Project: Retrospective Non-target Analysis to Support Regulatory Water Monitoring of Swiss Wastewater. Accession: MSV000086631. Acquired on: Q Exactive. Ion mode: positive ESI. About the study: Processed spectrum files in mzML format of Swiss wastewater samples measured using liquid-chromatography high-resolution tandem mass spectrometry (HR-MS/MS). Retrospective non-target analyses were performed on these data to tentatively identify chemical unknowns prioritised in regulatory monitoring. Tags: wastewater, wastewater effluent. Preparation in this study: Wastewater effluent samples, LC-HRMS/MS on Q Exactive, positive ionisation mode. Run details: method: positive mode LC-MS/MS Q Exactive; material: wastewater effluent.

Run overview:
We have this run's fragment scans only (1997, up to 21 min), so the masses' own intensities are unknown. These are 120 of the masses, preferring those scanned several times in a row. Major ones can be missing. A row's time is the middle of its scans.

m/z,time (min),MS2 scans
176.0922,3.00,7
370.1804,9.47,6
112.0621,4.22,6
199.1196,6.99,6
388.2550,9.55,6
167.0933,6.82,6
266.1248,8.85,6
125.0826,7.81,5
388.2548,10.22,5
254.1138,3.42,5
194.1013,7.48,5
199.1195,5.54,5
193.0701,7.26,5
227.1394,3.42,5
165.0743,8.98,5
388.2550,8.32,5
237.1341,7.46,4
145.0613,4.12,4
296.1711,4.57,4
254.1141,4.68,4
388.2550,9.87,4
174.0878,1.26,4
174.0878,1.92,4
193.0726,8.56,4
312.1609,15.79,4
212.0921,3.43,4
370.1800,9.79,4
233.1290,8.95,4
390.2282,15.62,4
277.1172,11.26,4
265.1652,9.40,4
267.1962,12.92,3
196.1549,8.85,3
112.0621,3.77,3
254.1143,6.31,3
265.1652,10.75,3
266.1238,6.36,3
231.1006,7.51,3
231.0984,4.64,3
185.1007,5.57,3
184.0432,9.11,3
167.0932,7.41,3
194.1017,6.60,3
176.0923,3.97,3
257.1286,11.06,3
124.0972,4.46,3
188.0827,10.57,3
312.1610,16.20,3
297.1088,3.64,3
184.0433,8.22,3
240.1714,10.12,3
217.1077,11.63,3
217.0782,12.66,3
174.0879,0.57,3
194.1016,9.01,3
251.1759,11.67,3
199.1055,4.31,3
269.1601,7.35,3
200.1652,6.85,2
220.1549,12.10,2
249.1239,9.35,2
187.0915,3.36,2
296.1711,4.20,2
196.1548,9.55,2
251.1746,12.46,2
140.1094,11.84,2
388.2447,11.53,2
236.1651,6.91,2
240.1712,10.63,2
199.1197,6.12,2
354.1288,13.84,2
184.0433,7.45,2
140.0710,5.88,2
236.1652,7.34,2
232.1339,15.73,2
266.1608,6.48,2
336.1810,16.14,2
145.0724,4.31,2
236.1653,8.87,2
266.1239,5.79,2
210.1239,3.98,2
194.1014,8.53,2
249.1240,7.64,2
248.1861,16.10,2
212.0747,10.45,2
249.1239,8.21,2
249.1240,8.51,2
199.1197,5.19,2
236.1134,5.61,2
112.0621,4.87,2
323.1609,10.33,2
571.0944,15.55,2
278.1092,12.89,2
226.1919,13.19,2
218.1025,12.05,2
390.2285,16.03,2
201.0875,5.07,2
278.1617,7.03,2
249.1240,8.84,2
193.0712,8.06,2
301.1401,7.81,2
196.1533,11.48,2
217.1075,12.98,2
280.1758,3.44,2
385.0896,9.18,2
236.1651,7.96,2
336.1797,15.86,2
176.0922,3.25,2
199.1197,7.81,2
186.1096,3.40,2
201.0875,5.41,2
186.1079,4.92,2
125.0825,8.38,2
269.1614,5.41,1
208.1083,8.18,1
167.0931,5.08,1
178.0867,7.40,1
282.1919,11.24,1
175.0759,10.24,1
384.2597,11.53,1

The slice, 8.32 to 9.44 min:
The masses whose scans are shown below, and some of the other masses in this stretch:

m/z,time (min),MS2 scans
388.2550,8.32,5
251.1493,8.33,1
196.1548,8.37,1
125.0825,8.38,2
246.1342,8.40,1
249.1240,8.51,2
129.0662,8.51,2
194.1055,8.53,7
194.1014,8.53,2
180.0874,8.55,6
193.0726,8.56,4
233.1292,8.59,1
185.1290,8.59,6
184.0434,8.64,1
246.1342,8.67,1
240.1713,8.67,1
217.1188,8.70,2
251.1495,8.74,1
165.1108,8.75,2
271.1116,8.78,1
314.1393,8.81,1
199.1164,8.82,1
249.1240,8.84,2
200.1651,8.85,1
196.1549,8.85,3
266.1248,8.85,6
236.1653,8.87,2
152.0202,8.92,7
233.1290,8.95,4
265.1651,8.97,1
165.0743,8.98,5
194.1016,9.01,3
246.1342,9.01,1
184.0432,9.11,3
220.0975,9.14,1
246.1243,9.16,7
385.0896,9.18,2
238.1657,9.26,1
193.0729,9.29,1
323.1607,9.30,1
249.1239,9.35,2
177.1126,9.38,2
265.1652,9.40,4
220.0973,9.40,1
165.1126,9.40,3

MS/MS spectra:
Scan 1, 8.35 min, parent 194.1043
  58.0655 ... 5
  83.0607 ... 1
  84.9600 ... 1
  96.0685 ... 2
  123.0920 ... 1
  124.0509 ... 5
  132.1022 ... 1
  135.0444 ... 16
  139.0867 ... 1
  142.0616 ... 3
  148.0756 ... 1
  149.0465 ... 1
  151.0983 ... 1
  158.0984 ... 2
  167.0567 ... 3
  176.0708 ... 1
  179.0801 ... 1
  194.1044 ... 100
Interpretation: Ion C8H12N5O+, likely [M+H]+ of C8H11N5O; structure open.

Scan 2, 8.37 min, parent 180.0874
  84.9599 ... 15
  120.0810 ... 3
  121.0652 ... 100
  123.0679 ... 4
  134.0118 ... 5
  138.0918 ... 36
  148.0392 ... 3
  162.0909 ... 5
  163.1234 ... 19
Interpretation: No confident match or formula.

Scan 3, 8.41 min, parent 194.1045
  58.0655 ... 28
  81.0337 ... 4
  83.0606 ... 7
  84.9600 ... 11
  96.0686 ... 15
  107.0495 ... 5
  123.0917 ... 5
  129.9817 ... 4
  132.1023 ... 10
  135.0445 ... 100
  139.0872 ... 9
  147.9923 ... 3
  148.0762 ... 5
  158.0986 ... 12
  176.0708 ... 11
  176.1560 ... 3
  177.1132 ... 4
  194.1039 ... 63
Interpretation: Ion formula probably C8H12N5O+. A better scan would help confirm this.

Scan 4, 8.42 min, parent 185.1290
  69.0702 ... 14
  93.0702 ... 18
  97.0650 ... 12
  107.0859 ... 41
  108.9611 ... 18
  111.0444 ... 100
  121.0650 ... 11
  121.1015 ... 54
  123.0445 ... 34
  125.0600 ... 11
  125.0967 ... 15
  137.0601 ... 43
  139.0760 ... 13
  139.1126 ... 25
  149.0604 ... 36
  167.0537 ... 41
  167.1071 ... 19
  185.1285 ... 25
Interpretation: Ion formula probably C9H17N2O2+.

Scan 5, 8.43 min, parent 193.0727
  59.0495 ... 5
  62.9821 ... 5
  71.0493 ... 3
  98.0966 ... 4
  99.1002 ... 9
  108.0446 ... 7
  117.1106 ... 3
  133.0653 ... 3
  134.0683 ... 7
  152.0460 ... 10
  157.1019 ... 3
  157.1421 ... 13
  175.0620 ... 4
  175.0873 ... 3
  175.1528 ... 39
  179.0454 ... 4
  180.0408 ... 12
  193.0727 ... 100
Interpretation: Ion formula probably C8H9N4O2+.

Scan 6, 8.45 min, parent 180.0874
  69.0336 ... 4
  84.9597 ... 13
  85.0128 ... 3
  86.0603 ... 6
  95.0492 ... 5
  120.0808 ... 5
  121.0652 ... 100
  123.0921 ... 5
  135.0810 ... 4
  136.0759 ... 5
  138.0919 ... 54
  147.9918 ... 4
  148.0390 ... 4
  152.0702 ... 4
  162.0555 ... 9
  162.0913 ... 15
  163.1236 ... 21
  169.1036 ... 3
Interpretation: Fragments with one fitting formula: 86.0603 C4H8NO+.

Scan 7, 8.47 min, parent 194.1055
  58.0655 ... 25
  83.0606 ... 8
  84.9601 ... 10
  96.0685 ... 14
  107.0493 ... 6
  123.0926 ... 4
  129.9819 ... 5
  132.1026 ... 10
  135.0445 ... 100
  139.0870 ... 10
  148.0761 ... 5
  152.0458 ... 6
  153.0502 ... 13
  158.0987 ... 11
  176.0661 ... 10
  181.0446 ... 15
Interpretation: Fragments with one fitting formula: 139.0870 C7H11N2O+, 83.0606 C4H7N2+, 58.0655 C3H8N+.

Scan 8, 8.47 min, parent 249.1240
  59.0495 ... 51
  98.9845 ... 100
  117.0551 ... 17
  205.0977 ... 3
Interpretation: Fragments with one fitting formula: 117.0551 C5H9O3+, 59.0495 C3H7O+.

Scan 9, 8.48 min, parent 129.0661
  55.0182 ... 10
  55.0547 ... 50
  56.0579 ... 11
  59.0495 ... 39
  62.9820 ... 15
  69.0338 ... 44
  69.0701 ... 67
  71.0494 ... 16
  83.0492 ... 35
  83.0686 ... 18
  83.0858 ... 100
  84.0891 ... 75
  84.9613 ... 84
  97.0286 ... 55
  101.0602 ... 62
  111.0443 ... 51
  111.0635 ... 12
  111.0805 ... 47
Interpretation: The ion is C5H9N2O2+.

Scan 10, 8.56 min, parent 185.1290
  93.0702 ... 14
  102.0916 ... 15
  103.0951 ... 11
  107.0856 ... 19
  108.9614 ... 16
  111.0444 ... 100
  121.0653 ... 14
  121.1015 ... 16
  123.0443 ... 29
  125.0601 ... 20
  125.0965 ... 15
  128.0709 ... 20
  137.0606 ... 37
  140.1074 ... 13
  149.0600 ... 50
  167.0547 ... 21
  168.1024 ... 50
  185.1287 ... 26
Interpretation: Ion formula probably C9H17N2O2+. Confidence 0.89.
Peak assignments:
93.0702: C7H9+ (loss of C2H8N2O2)
102.0916: C5H12NO+ (loss of C4H5NO)
107.0856: C8H11+ (loss of CH6N2O2)
111.0444: C6H7O2+ (loss of C3H10N2)
121.0653: C8H9O+
125.0601: C7H9O2+ (loss of C2H8N2)
125.0965: C8H13O+ (loss of CH4N2O)
128.0709: C6H10NO2+ (loss of C3H7N)
140.1074: C8H14NO+ (loss of CH3NO)
168.1024: C9H14NO2+ (loss of NH3)
185.1287: C9H17N2O2+ precursor

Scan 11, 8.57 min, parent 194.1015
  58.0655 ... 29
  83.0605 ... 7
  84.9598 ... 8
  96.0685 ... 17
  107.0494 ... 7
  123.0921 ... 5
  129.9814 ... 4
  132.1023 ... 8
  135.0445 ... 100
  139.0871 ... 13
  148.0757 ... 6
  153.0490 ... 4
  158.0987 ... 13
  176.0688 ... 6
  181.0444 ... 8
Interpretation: Fragments with one fitting formula: 132.1023 C6H14NO2+, 83.0605 C4H7N2+, 58.0655 C3H8N+.

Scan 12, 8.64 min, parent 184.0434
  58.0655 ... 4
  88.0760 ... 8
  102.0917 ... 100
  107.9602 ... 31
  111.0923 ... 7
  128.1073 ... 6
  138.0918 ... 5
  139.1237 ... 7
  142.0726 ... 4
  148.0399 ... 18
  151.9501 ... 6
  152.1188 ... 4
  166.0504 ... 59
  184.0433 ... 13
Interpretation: No annotation.

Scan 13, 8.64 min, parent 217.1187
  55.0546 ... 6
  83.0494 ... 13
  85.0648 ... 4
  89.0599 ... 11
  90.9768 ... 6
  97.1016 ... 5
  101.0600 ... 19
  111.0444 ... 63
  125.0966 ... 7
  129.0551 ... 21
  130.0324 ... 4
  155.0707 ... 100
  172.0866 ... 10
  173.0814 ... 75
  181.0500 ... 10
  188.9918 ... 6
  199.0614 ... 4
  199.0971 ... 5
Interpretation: Ion formula probably C9H17N2O4+. A better scan would help confirm this. Confidence 0.81.
Peak assignments:
55.0546: C4H7+
83.0494: C5H7O+
89.0599: C4H9O2+
97.1016: C7H13+
101.0600: C5H9O2+
111.0444: C6H7O2+
125.0966: C8H13O+ (loss of CH4N2O3)
129.0551: C6H9O3+ (loss of C3H8N2O)
155.0707: C8H11O3+ (loss of CH6N2O)
173.0814: C8H13O4+ (loss of CH4N2)

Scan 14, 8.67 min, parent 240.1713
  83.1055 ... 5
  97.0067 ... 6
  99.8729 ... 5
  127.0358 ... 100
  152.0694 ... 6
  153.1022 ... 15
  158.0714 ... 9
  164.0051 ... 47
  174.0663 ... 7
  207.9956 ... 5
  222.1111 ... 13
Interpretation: No confident match or formula.

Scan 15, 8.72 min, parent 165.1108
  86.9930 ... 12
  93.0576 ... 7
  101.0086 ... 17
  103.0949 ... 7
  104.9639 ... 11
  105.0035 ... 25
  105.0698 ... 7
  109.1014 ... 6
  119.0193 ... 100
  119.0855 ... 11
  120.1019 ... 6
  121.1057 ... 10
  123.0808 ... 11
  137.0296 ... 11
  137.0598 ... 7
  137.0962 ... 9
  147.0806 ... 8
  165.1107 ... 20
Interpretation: Fragments with one fitting formula: 120.1019 C5H14NO2+.

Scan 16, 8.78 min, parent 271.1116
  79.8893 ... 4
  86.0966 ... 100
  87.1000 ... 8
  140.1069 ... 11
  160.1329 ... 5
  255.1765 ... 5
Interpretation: Ion formula probably C12H19N2O3S+. Confidence 0.62.
Peak assignments:
86.0966: C5H12N+
140.1069: C8H14NO+

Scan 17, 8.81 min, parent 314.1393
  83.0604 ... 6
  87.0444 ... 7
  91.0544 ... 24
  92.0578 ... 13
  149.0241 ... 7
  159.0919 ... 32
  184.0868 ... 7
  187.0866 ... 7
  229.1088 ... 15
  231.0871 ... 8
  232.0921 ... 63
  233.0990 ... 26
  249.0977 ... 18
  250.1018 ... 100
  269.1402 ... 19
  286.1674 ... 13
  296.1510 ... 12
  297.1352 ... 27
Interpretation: Fragments with one fitting formula: 159.0919 C10H11N2+, 91.0544 C7H7+, 87.0444 C4H7O2+, 83.0604 C4H7N2+. Commonly read as 159.0919 (tryptophan immonium), 91.0544 (benzyl or tropylium), though other structures fit.

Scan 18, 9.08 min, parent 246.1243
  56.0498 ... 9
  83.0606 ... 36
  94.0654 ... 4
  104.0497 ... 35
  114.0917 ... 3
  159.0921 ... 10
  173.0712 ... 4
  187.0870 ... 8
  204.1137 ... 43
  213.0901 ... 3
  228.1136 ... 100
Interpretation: Putatively 4-Acetamidoantipyrine (C13H15N3O2, [M+H]+): CC(=O)Nc1c(C)n(C)n(-c2ccccc2)c1=O.
Peak assignments:
56.0498: C3H6N+
83.0606: C4H7N2+
94.0654: C6H8N+
104.0497: C7H6N+
159.0921: C10H11N2+ (loss of C3H5NO2)
173.0712: C10H9N2O+ (loss of C3H7NO)
187.0870: C11H11N2O+ (loss of C2H5NO)
204.1137: C11H14N3O+ (loss of C2H2O)
228.1136: C13H14N3O+ (loss of H2O)

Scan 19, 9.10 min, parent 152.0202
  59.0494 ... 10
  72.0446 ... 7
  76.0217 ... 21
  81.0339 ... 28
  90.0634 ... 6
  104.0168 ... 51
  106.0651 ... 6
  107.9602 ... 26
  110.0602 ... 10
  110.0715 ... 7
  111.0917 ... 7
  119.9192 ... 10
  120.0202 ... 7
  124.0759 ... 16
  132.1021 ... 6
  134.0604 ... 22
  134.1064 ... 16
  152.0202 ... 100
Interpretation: Losses from the precursor: CH4S to 104.0168.

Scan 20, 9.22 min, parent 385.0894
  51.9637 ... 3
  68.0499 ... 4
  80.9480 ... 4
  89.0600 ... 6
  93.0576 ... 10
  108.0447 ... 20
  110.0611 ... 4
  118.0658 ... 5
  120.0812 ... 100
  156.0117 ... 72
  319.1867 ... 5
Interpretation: Ion formula probably C16H21N2O5S2+. Confidence 0.64.
Candidates for C16H20N2O5S2 [M+H]+, with the chance of each:
4-[2-[2-(4-aminophenyl)sulfonylethoxy]ethylsulfonyl]aniline, Nc1ccc(S(=O)(=O)CCOCCS(=O)(=O)c2ccc(N)cc2)cc1 (0.46)
not listed (0.54)
Peak assignments:
89.0600: C4H9O2+
108.0447: C6H6NO+
110.0611: C6H8NO+
118.0658: C8H8N+
120.0812: C8H10N+
156.0117: C6H6NO2S+

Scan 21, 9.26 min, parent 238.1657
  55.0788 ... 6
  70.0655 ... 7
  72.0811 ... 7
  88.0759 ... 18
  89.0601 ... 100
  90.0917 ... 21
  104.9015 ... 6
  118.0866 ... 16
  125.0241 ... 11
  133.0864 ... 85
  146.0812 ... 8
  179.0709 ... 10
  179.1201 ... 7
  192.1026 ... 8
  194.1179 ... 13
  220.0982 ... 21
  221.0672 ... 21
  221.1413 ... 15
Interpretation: The ion is C10H24NO5+. Confidence 1.00.
Peak assignments:
89.0601: C4H9O2+
133.0864: C6H13O3+

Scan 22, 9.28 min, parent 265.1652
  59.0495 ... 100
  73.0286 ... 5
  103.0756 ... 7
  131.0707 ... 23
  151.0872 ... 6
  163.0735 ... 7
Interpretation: Ion C12H25O6+, likely [M+H]+ of C12H24O6; structure open. Confidence 0.95.
Peak assignments:
59.0495: C3H7O+
73.0286: C3H5O2+
103.0756: C5H11O2+
131.0707: C6H11O3+

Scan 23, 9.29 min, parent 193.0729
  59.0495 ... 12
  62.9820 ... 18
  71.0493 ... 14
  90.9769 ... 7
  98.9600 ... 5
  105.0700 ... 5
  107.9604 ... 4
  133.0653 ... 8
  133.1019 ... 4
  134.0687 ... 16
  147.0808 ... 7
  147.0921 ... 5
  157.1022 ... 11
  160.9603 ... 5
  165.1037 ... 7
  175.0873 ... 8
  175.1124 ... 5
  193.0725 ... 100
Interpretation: Fragments with one fitting formula: 71.0493 C4H7O+, 59.0495 C3H7O+.

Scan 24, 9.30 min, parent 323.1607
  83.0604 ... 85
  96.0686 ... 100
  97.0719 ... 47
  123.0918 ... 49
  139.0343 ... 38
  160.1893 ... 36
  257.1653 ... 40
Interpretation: Ion formula probably C16H23N2O5+. Confidence 0.53.
Candidates for C16H22N2O5 [M+H]+, with the chance of each:
COc1ccccc1OCC(O)CN1C=CN(CC(=O)O)CC1 (in silico) (0.13)
not listed (0.87)
Peak assignments:
83.0604: C4H7N2+
123.0918: C7H11N2+

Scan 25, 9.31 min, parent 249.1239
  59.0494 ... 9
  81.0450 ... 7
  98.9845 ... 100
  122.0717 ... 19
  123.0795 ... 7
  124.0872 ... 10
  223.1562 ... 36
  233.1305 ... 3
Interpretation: Fragments with one fitting formula: 124.0872 C6H10N3+, 81.0450 C4H5N2+, 59.0494 C3H7O+.

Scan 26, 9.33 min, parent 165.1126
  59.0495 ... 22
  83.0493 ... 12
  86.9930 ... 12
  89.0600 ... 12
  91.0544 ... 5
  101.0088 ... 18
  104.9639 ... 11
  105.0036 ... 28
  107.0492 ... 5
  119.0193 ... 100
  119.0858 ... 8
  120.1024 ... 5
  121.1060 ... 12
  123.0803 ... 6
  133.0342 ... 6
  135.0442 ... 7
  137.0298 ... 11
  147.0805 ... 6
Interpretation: Ion C7H17O4+, likely [M+H]+ of C7H16O4; structure open.

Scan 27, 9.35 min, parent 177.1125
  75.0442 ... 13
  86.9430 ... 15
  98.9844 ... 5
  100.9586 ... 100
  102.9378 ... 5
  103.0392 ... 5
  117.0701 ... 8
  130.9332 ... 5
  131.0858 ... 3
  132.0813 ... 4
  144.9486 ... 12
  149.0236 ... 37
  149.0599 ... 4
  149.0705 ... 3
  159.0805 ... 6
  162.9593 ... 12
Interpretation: Ion formula probably C8H17O4+. This spectrum alone may not be enough to confirm it. Some main peaks are unassigned, so the spectrum may be mixed.

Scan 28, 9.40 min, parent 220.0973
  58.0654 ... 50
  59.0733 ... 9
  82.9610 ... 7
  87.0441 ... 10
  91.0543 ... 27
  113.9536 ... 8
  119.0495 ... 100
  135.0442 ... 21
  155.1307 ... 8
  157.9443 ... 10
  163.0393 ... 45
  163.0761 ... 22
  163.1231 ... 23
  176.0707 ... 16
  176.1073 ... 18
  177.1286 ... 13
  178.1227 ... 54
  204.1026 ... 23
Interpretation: The ion is C12H14NO3+. Confidence 0.98.
Peak assignments:
58.0654: C3H8N+
87.0441: C4H7O2+
91.0543: C7H7+
119.0495: C8H7O+
135.0442: C8H7O2+ (loss of C4H7NO)
163.0393: C9H7O3+ (loss of C3H7N)
163.0761: C10H11O2+ (loss of C2H3NO)
176.0707: C10H10NO2+ (loss of C2H4O)
176.1073: C11H14NO+ (loss of CO2)

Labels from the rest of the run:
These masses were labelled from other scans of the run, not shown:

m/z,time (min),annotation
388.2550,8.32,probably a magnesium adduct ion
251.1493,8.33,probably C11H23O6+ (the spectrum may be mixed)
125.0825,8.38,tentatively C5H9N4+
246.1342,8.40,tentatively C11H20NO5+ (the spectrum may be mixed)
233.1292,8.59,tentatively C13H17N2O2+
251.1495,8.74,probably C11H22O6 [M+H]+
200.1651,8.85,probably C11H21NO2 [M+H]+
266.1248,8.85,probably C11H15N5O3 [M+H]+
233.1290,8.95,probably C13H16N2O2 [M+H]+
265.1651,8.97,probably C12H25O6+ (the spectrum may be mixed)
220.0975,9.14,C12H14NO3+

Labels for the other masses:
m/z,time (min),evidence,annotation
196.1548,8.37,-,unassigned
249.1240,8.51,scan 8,unassigned
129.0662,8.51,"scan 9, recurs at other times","probably C5H9N2O2+ (perhaps background, or a peak's tail)"
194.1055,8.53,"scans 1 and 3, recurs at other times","probably C8H11N5O [M+H]+ (perhaps background, or a peak's tail)"
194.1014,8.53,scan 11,unassigned
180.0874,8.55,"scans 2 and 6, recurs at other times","unassigned (perhaps background, or a peak's tail)"
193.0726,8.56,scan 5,tentatively C8H9N4O2+
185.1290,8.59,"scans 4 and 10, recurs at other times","tentatively C9H17N2O2+ (perhaps background, or a peak's tail)"
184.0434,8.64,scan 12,unassigned
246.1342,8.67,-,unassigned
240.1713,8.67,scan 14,unassigned
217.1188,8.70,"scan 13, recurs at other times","tentatively C9H17N2O4+ (perhaps background, or a peak's tail)"
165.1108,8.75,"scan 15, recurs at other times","unassigned (perhaps background, or a peak's tail)"
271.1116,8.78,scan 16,tentatively C12H19N2O3S+
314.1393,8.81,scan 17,unassigned
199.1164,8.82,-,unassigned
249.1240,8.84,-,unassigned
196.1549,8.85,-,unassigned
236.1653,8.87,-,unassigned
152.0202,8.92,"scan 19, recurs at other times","unassigned (perhaps background, or a peak's tail)"
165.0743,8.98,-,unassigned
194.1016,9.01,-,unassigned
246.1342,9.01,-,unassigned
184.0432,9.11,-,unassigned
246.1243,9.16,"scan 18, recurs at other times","putatively 4-Acetamidoantipyrine, C13H15N3O2 [M+H]+ (perhaps background, or a peak's tail)"
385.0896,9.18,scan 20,tentatively C16H21N2O5S2+
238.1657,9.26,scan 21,C10H24NO5+
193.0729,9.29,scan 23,unassigned
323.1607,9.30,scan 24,tentatively C16H23N2O5+
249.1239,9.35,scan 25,unassigned
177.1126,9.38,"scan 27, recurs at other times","tentatively C8H17O4+ (the spectrum may be mixed) (perhaps background, or a peak's tail)"
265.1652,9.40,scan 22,probably C12H24O6 [M+H]+
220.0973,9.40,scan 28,C12H14NO3+
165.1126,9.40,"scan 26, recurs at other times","probably C7H16O4 [M+H]+ (perhaps background, or a peak's tail)"